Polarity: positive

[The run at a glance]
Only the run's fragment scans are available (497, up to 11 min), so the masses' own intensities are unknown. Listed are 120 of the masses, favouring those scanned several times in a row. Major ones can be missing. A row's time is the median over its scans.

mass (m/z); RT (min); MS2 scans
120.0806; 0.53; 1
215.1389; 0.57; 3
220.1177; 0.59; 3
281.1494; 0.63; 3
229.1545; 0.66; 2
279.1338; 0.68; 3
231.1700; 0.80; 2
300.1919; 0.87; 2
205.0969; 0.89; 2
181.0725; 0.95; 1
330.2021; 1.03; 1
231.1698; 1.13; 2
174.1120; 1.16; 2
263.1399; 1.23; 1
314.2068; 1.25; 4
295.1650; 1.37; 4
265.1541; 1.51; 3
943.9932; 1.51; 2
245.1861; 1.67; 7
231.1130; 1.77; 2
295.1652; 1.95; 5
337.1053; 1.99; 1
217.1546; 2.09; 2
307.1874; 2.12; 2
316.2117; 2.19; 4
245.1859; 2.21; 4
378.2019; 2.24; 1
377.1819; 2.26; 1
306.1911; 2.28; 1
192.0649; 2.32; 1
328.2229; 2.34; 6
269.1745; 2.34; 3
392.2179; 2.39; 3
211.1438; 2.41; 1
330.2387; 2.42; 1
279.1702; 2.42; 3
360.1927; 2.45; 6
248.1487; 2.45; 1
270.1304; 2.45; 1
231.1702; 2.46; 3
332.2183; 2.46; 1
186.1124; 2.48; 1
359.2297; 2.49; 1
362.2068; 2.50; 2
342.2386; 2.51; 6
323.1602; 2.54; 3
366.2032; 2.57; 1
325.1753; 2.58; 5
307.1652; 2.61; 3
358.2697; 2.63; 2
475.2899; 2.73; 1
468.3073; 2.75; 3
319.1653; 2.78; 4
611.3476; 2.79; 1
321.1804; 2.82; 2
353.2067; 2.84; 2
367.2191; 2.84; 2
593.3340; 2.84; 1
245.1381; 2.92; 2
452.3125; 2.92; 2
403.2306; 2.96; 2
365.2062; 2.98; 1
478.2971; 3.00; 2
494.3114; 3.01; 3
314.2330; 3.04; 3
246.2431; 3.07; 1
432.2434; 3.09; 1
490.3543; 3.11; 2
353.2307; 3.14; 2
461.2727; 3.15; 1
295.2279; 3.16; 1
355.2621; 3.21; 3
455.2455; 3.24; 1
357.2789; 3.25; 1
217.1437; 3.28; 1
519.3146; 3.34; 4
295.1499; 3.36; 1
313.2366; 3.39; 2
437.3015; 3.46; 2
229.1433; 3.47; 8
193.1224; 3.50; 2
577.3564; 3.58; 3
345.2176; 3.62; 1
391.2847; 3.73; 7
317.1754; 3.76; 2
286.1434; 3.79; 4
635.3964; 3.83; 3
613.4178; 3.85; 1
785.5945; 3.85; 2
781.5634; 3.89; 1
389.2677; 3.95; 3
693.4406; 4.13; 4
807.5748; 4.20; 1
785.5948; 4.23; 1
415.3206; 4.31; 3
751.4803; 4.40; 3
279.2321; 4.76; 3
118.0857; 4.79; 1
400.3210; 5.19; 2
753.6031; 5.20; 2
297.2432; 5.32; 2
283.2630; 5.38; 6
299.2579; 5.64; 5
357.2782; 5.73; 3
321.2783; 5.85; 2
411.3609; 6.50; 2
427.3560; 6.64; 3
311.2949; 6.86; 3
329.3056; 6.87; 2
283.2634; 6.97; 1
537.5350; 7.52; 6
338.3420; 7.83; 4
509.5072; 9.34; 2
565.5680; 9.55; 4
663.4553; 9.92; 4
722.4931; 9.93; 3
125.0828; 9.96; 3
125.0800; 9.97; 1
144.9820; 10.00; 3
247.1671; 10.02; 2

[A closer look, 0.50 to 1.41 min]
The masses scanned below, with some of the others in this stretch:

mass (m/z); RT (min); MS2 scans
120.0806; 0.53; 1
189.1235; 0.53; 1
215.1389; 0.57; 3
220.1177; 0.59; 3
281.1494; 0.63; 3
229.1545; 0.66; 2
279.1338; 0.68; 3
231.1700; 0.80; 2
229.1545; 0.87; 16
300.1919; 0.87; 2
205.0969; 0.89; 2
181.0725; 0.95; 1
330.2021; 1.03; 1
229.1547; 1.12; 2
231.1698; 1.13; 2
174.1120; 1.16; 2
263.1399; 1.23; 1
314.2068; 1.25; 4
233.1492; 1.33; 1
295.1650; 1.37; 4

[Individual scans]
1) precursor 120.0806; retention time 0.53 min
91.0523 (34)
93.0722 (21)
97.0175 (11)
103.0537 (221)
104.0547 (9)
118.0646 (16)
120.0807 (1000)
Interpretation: The ion is C8H10N+.

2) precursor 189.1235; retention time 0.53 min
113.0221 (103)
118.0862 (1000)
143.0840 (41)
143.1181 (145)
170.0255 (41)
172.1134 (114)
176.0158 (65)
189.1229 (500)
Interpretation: C8H17N2O3+; most likely C8H16N2O3 as [M+H]+. No structure assigned.
Chance of each structure for C8H16N2O3 [M+H]+:
- CCCC(NC(=O)C(C)N)C(=O)O, p=0.11
- Ala-Val, CC(N)C(=O)NC(C(=O)O)C(C)C, p=0.09
- not listed, p=0.80

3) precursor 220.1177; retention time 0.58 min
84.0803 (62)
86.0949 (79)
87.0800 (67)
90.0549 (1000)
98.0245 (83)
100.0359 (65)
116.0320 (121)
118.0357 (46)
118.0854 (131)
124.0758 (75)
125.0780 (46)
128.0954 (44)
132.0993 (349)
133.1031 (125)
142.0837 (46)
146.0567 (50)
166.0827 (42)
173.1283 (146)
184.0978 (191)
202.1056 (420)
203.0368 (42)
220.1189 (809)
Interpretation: [M+H]+ of C9H17NO5, probably pantothenic acid, CC(C)(CO)C(O)C(=O)NCCC(=O)O. Class: Organooxygen compounds. A better scan would help confirm this.
Chance of each structure for C9H17NO5 [M+H]+:
- pantothenic acid, CC(C)(CO)C(O)C(=O)NCCC(=O)O, p=0.86
- not listed, p=0.14

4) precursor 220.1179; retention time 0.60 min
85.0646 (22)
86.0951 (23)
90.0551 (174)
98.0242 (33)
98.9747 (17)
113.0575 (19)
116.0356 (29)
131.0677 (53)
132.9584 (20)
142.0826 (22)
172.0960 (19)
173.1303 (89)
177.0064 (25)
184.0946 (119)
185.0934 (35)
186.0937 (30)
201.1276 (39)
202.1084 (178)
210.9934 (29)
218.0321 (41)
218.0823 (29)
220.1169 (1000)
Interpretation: Tentatively pantothenic acid, CC(C)(CO)C(O)C(=O)NCCC(=O)O or a related isomer (C9H17NO5, [M+H]+).

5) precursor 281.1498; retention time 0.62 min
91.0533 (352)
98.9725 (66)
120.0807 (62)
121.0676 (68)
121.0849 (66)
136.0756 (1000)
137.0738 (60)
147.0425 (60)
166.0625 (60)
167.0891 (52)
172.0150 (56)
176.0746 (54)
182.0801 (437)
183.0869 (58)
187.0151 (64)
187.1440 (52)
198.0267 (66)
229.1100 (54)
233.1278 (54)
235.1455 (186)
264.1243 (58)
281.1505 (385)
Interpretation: Likely Val-Tyr, CC(C)C(N)C(=O)NC(Cc1ccc(O)cc1)C(=O)O or a close isomer (C14H20N2O4, [M+H]+). Class: Carboxylic acids and derivatives.
Chance of each structure for C14H20N2O4 [M+H]+:
- Val-Tyr, CC(C)C(N)C(=O)NC(Cc1ccc(O)cc1)C(=O)O, p=0.09
- Tyrosyl-Valine, CC(C)C(NC(=O)C(N)Cc1ccc(O)cc1)C(=O)O, p=0.03
- not listed, p=0.88

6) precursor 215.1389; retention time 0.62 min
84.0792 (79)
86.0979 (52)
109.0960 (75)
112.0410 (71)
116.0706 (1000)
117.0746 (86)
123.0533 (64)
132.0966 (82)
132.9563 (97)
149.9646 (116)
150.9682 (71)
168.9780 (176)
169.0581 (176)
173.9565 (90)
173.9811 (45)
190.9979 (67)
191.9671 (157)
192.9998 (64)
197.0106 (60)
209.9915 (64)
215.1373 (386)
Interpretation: C10H19N2O3+; most likely C10H18N2O3 as [M+H]+. No structure assigned.
Chance of each structure for C10H18N2O3 [M+H]+:
- Valylproline, CC(C)C(N)C(=O)N1CCCC1C(=O)O, p=0.13
- not listed, p=0.87

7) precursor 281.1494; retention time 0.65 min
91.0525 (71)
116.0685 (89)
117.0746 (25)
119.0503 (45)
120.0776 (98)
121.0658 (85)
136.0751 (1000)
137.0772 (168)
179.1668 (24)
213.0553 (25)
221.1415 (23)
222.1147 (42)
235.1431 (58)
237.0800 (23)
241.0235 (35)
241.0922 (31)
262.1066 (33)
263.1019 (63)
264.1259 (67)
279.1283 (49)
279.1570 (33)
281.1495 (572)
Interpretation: Fragment formulas: 235.1431 C13H19N2O2+, 136.0751 C8H10NO+. C14H21N2O4+; most likely C14H20N2O4 as [M+H]+. No structure assigned. Class: Carboxylic acids and derivatives.
Chance of each structure for C14H20N2O4 [M+H]+:
- Tyrosyl-Valine, CC(C)C(NC(=O)C(N)Cc1ccc(O)cc1)C(=O)O, p=0.23
- CCCC(NC(=O)C(N)Cc1ccc(O)cc1)C(=O)O (in silico), p=0.06
- not listed, p=0.71

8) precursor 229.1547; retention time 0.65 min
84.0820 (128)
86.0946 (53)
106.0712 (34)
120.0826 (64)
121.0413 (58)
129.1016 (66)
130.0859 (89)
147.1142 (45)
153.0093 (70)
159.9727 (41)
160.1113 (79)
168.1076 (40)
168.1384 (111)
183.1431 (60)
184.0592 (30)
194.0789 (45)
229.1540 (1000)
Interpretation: Fragment formulas: 168.1384 C10H18NO+, 130.0859 C6H12NO2+, 129.1016 C6H13N2O+. Best ion formula, uncertain: C11H21N2O3+.

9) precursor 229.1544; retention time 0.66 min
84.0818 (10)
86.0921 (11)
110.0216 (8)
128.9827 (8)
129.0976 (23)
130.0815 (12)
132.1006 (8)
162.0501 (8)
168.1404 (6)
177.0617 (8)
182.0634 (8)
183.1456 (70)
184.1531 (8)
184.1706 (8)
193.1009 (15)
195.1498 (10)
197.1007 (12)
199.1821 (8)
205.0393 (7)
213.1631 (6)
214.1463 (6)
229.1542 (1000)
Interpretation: Best ion formula, uncertain: C11H21N2O3+. A better scan would help confirm this.

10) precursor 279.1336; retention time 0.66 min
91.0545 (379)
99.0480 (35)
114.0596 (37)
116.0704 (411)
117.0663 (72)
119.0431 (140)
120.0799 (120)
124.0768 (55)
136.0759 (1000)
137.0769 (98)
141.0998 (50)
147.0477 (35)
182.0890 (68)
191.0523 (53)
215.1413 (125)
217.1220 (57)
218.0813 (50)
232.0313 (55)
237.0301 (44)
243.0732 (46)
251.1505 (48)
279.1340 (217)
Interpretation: Likely tyrosyl-proline, NC(Cc1ccc(O)cc1)C(=O)N1CCCC1C(=O)O or a close isomer (C14H18N2O4, [M+H]+). Class: Carboxylic acids and derivatives.

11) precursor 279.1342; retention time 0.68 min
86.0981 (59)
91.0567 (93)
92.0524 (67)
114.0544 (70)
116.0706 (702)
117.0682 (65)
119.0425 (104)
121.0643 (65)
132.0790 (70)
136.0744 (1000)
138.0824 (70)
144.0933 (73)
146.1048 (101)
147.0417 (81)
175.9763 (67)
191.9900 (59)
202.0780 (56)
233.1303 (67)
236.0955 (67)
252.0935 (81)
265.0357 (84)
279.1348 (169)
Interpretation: The ion is C14H19N2O4+. A better scan would help confirm this.

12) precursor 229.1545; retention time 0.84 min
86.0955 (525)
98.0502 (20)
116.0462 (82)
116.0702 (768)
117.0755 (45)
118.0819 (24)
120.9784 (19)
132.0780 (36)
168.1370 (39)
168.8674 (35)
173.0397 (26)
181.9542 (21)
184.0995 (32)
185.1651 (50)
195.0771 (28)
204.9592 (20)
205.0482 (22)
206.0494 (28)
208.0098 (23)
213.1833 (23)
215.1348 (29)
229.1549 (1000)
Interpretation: Assigned ions: 185.1651 C10H21N2O+, 168.1370 C10H18NO+, 116.0702 C5H10NO2+, 86.0955 C5H12N+. C11H21N2O3+; most likely C11H20N2O3 as [M+H]+. No structure assigned. Class: Carboxylic acids and derivatives.
Chance of each structure for C11H20N2O3 [M+H]+:
- H-Ile-Pro-OH, CCC(C)C(N)C(=O)N1CCCC1C(=O)O, p=0.21
- Leucylproline, CC(C)CC(N)C(=O)N1CCCC1C(=O)O, p=0.07
- not listed, p=0.72

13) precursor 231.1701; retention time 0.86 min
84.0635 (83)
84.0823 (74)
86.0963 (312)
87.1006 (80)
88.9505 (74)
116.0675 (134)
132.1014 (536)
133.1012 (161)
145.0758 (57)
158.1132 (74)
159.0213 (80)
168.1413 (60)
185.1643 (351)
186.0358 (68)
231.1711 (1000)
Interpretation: C11H23N2O3+; most likely C11H22N2O3 as [M+H]+. No structure assigned. A better scan would help confirm this.

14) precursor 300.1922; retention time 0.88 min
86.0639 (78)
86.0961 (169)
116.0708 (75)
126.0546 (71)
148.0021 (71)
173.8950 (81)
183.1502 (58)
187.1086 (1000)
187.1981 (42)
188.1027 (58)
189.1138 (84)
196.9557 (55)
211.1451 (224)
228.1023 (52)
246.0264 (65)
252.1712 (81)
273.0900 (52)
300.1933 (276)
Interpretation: C14H26N3O4+; most likely C14H25N3O4 as [M+H]+. No structure assigned.
Chance of each structure for C14H25N3O4 [M+H]+:
- Ile-Pro-Ala, CCC(C)C(N)C(=O)N1CCCC1C(=O)NC(C)C(=O)O, p=0.29
- Leu-Pro-Ala, CC(C)CC(N)C(=O)N1CCCC1C(=O)NC(C)C(=O)O, p=0.11
- not listed, p=0.60

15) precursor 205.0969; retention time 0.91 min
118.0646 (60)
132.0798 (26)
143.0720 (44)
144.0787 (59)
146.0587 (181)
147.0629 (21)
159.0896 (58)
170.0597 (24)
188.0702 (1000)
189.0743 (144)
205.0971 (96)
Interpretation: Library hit: Tryptophan; C11H12N2O2; [M+H]+; NC(Cc1c[nH]c2ccccc12)C(=O)O. The spectrum does not separate it from O=C(O)CNCc1c[nH]c2ccccc12.

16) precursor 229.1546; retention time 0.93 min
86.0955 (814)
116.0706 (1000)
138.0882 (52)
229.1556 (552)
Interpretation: Fragments: 116.0706 C5H10NO2+, 86.0955 C5H12N+. Tentatively H-Ile-Pro-OH, CCC(C)C(N)C(=O)N1CCCC1C(=O)O or a related isomer (C11H20N2O3, [M+H]+). Class: Carboxylic acids and derivatives.
Chance of each structure for C11H20N2O3 [M+H]+:
- H-Ile-Pro-OH, CCC(C)C(N)C(=O)N1CCCC1C(=O)O, p=0.38
- Leucylproline, CC(C)CC(N)C(=O)N1CCCC1C(=O)O, p=0.17
- not listed, p=0.45

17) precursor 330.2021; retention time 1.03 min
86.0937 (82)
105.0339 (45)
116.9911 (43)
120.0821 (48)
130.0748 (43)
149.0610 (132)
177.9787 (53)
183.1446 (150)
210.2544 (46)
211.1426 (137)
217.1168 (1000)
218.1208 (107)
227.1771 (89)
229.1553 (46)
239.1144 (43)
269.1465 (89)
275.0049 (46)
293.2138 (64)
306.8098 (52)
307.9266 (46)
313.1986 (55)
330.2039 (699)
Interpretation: C15H28N3O5+; most likely C15H27N3O5 as [M+H]+. No structure assigned.
Chance of each structure for C15H27N3O5 [M+H]+:
- Ile-Pro-Thr, CCC(C)C(N)C(=O)N1CCCC1C(=O)NC(C(=O)O)C(C)O, p=0.32
- Leu-Pro-Thr, CC(C)CC(N)C(=O)N1CCCC1C(=O)NC(C(=O)O)C(C)O, p=0.13
- CCC(C)C(N)C(=O)N1CCCC1C(=O)NC(CO)C(=O)OC (in silico), p=0.04
- not listed, p=0.51

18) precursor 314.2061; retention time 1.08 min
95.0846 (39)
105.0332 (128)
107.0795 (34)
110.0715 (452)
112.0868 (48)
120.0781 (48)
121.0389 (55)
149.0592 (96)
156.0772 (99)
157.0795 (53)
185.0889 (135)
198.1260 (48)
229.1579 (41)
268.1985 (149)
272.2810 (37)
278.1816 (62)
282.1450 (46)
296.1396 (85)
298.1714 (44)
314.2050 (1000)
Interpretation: Best ion formula, uncertain: C15H28N3O4+. The call may need more than this one scan.

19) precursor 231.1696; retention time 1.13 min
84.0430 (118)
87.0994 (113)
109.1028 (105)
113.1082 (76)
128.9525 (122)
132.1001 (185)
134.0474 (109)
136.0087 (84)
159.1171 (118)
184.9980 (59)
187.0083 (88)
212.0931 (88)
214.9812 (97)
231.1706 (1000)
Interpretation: Best ion formula, uncertain: C11H23N2O3+. A better scan would help confirm this.

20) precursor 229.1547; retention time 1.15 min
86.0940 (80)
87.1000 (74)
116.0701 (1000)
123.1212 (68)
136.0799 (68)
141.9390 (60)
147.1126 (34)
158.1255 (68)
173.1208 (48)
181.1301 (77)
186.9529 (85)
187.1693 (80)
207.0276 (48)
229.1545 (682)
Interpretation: C11H21N2O3+; most likely C11H20N2O3 as [M+H]+. No structure assigned. Class: Carboxylic acids and derivatives.

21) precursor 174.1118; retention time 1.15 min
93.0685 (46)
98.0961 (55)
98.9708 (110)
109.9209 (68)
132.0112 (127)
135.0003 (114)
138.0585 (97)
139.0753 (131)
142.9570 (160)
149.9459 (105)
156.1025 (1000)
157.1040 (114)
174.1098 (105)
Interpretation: Peaks explained: 156.1025 C8H14NO2+, 139.0753 C8H11O2+, 98.0961 C6H12N+. C8H16NO3+; most likely C8H15NO3 as [M+H]+. No structure assigned.
Chance of each structure for C8H15NO3 [M+H]+:
- swainsonine, OC1CN2CCCC(O)C2C1O, p=0.13
- not listed, p=0.87

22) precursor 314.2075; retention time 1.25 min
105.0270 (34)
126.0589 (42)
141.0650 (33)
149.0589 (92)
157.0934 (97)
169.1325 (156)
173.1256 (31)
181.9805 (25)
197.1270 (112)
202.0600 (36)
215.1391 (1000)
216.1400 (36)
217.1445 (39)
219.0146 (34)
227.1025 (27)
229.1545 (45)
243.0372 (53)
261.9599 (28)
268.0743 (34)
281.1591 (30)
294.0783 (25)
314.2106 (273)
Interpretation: Tentatively Val-Pro-Val, CC(C)C(N)C(=O)N1CCCC1C(=O)NC(C(=O)O)C(C)C or a related isomer (C15H27N3O4, [M+H]+).

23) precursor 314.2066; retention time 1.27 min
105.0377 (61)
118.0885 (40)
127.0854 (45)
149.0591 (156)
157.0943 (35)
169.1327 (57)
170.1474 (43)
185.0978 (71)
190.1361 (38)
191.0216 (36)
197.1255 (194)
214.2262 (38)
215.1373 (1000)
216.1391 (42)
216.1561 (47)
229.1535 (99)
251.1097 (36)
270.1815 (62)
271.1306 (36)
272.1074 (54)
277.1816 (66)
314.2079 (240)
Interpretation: Fragment formulas: 270.1815 C13H24N3O3+, 229.1535 C11H21N2O3+, 215.1373 C10H19N2O3+, 149.0591 C9H9O2+. Best ion formula, uncertain: C15H28N3O4+.
Chance of each structure for C15H27N3O4 [M+H]+:
- Val-Pro-Val, CC(C)C(N)C(=O)N1CCCC1C(=O)NC(C(=O)O)C(C)C, p=0.33
- not listed, p=0.67

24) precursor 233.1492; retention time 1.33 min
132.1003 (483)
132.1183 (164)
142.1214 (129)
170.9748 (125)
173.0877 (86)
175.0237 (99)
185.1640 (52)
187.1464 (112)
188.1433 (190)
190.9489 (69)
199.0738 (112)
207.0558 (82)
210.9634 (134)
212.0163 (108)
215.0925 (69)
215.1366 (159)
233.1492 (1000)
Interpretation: C10H21N2O4+; most likely C10H20N2O4 as [M+H]+. No structure assigned.

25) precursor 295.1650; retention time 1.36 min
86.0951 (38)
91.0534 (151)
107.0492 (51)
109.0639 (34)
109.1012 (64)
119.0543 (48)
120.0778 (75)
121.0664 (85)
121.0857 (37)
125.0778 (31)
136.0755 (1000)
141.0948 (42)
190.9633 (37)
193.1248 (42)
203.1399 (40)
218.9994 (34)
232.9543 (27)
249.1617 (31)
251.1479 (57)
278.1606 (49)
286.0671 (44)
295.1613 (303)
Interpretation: Fragment formulas: 136.0755 C8H10NO+, 91.0534 C7H7+. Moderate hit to H-Tyr-Leu-OH, CC(C)CC(NC(=O)C(N)Cc1ccc(O)cc1)C(=O)O; C15H22N2O4 as [M+H]+. The formula is firmer than the structure. The spectrum does not separate it from H-Tyr-Ile-OH (CCC(C)C(NC(=O)C(N)Cc1ccc(O)cc1)C(=O)O). Belongs to Organic acids and derivatives > Carboxylic acids and derivatives.

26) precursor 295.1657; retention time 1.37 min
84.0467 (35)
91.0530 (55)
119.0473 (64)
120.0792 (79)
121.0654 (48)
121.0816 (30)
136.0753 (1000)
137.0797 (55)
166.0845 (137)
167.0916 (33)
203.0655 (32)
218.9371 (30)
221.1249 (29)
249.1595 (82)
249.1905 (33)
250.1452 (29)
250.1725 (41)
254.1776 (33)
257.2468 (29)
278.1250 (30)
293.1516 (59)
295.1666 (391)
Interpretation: C15H23N2O4+; most likely C15H22N2O4 as [M+H]+. No structure assigned. Class: Carboxylic acids and derivatives. A better scan would help confirm this.
Chance of each structure for C15H22N2O4 [M+H]+:
- H-Tyr-Ile-OH, CCC(C)C(NC(=O)C(N)Cc1ccc(O)cc1)C(=O)O, p=0.14
- H-Tyr-Leu-OH, CC(C)CC(NC(=O)C(N)Cc1ccc(O)cc1)C(=O)O, p=0.06
- CCCCC(NC(=O)C(N)Cc1ccc(O)cc1)C(=O)O, p=0.03
- not listed, p=0.77

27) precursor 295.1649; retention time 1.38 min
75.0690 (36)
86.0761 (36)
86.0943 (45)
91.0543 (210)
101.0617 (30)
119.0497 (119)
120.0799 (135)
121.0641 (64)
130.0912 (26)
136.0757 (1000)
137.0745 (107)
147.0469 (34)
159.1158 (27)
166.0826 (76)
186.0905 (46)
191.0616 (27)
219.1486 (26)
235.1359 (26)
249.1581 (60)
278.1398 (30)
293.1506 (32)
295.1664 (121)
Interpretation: C15H22N2O4, [M+H]+: H-Tyr-Leu-OH or an isomer (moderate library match). CC(C)CC(NC(=O)C(N)Cc1ccc(O)cc1)C(=O)O Alternative with the same formula: H-Tyr-Ile-OH (CCC(C)C(NC(=O)C(N)Cc1ccc(O)cc1)C(=O)O).

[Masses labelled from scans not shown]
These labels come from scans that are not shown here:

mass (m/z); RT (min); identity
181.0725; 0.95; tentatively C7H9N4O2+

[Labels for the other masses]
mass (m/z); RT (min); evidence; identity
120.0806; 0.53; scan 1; C8H10N+
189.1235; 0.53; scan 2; probably C8H16N2O3 [M+H]+
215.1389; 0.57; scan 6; probably C10H18N2O3 [M+H]+
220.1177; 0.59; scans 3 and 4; likely pantothenic acid, C9H17NO5 [M+H]+
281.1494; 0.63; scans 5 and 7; likely Val-Tyr or an isomer, C14H20N2O4 [M+H]+
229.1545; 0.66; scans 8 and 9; tentatively C11H21N2O3+
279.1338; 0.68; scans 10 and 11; likely tyrosyl-proline or an isomer, C14H18N2O4 [M+H]+
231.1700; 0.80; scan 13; probably C11H22N2O3 [M+H]+
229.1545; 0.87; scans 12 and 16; tentatively H-Ile-Pro-OH or an isomer, C11H20N2O3 [M+H]+
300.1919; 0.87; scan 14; probably C14H25N3O4 [M+H]+
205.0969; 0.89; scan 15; putatively Tryptophan or an isomer, C11H12N2O2 [M+H]+
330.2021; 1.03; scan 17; probably C15H27N3O5 [M+H]+
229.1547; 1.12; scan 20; probably C11H20N2O3 [M+H]+
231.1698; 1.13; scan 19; tentatively C11H23N2O3+
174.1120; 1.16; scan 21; probably C8H15NO3 [M+H]+
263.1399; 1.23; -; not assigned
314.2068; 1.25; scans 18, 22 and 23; tentatively Val-Pro-Val or an isomer, C15H27N3O4 [M+H]+
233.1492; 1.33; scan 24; probably C10H20N2O4 [M+H]+
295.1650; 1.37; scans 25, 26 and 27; tentatively H-Tyr-Leu-OH or an isomer, C15H22N2O4 [M+H]+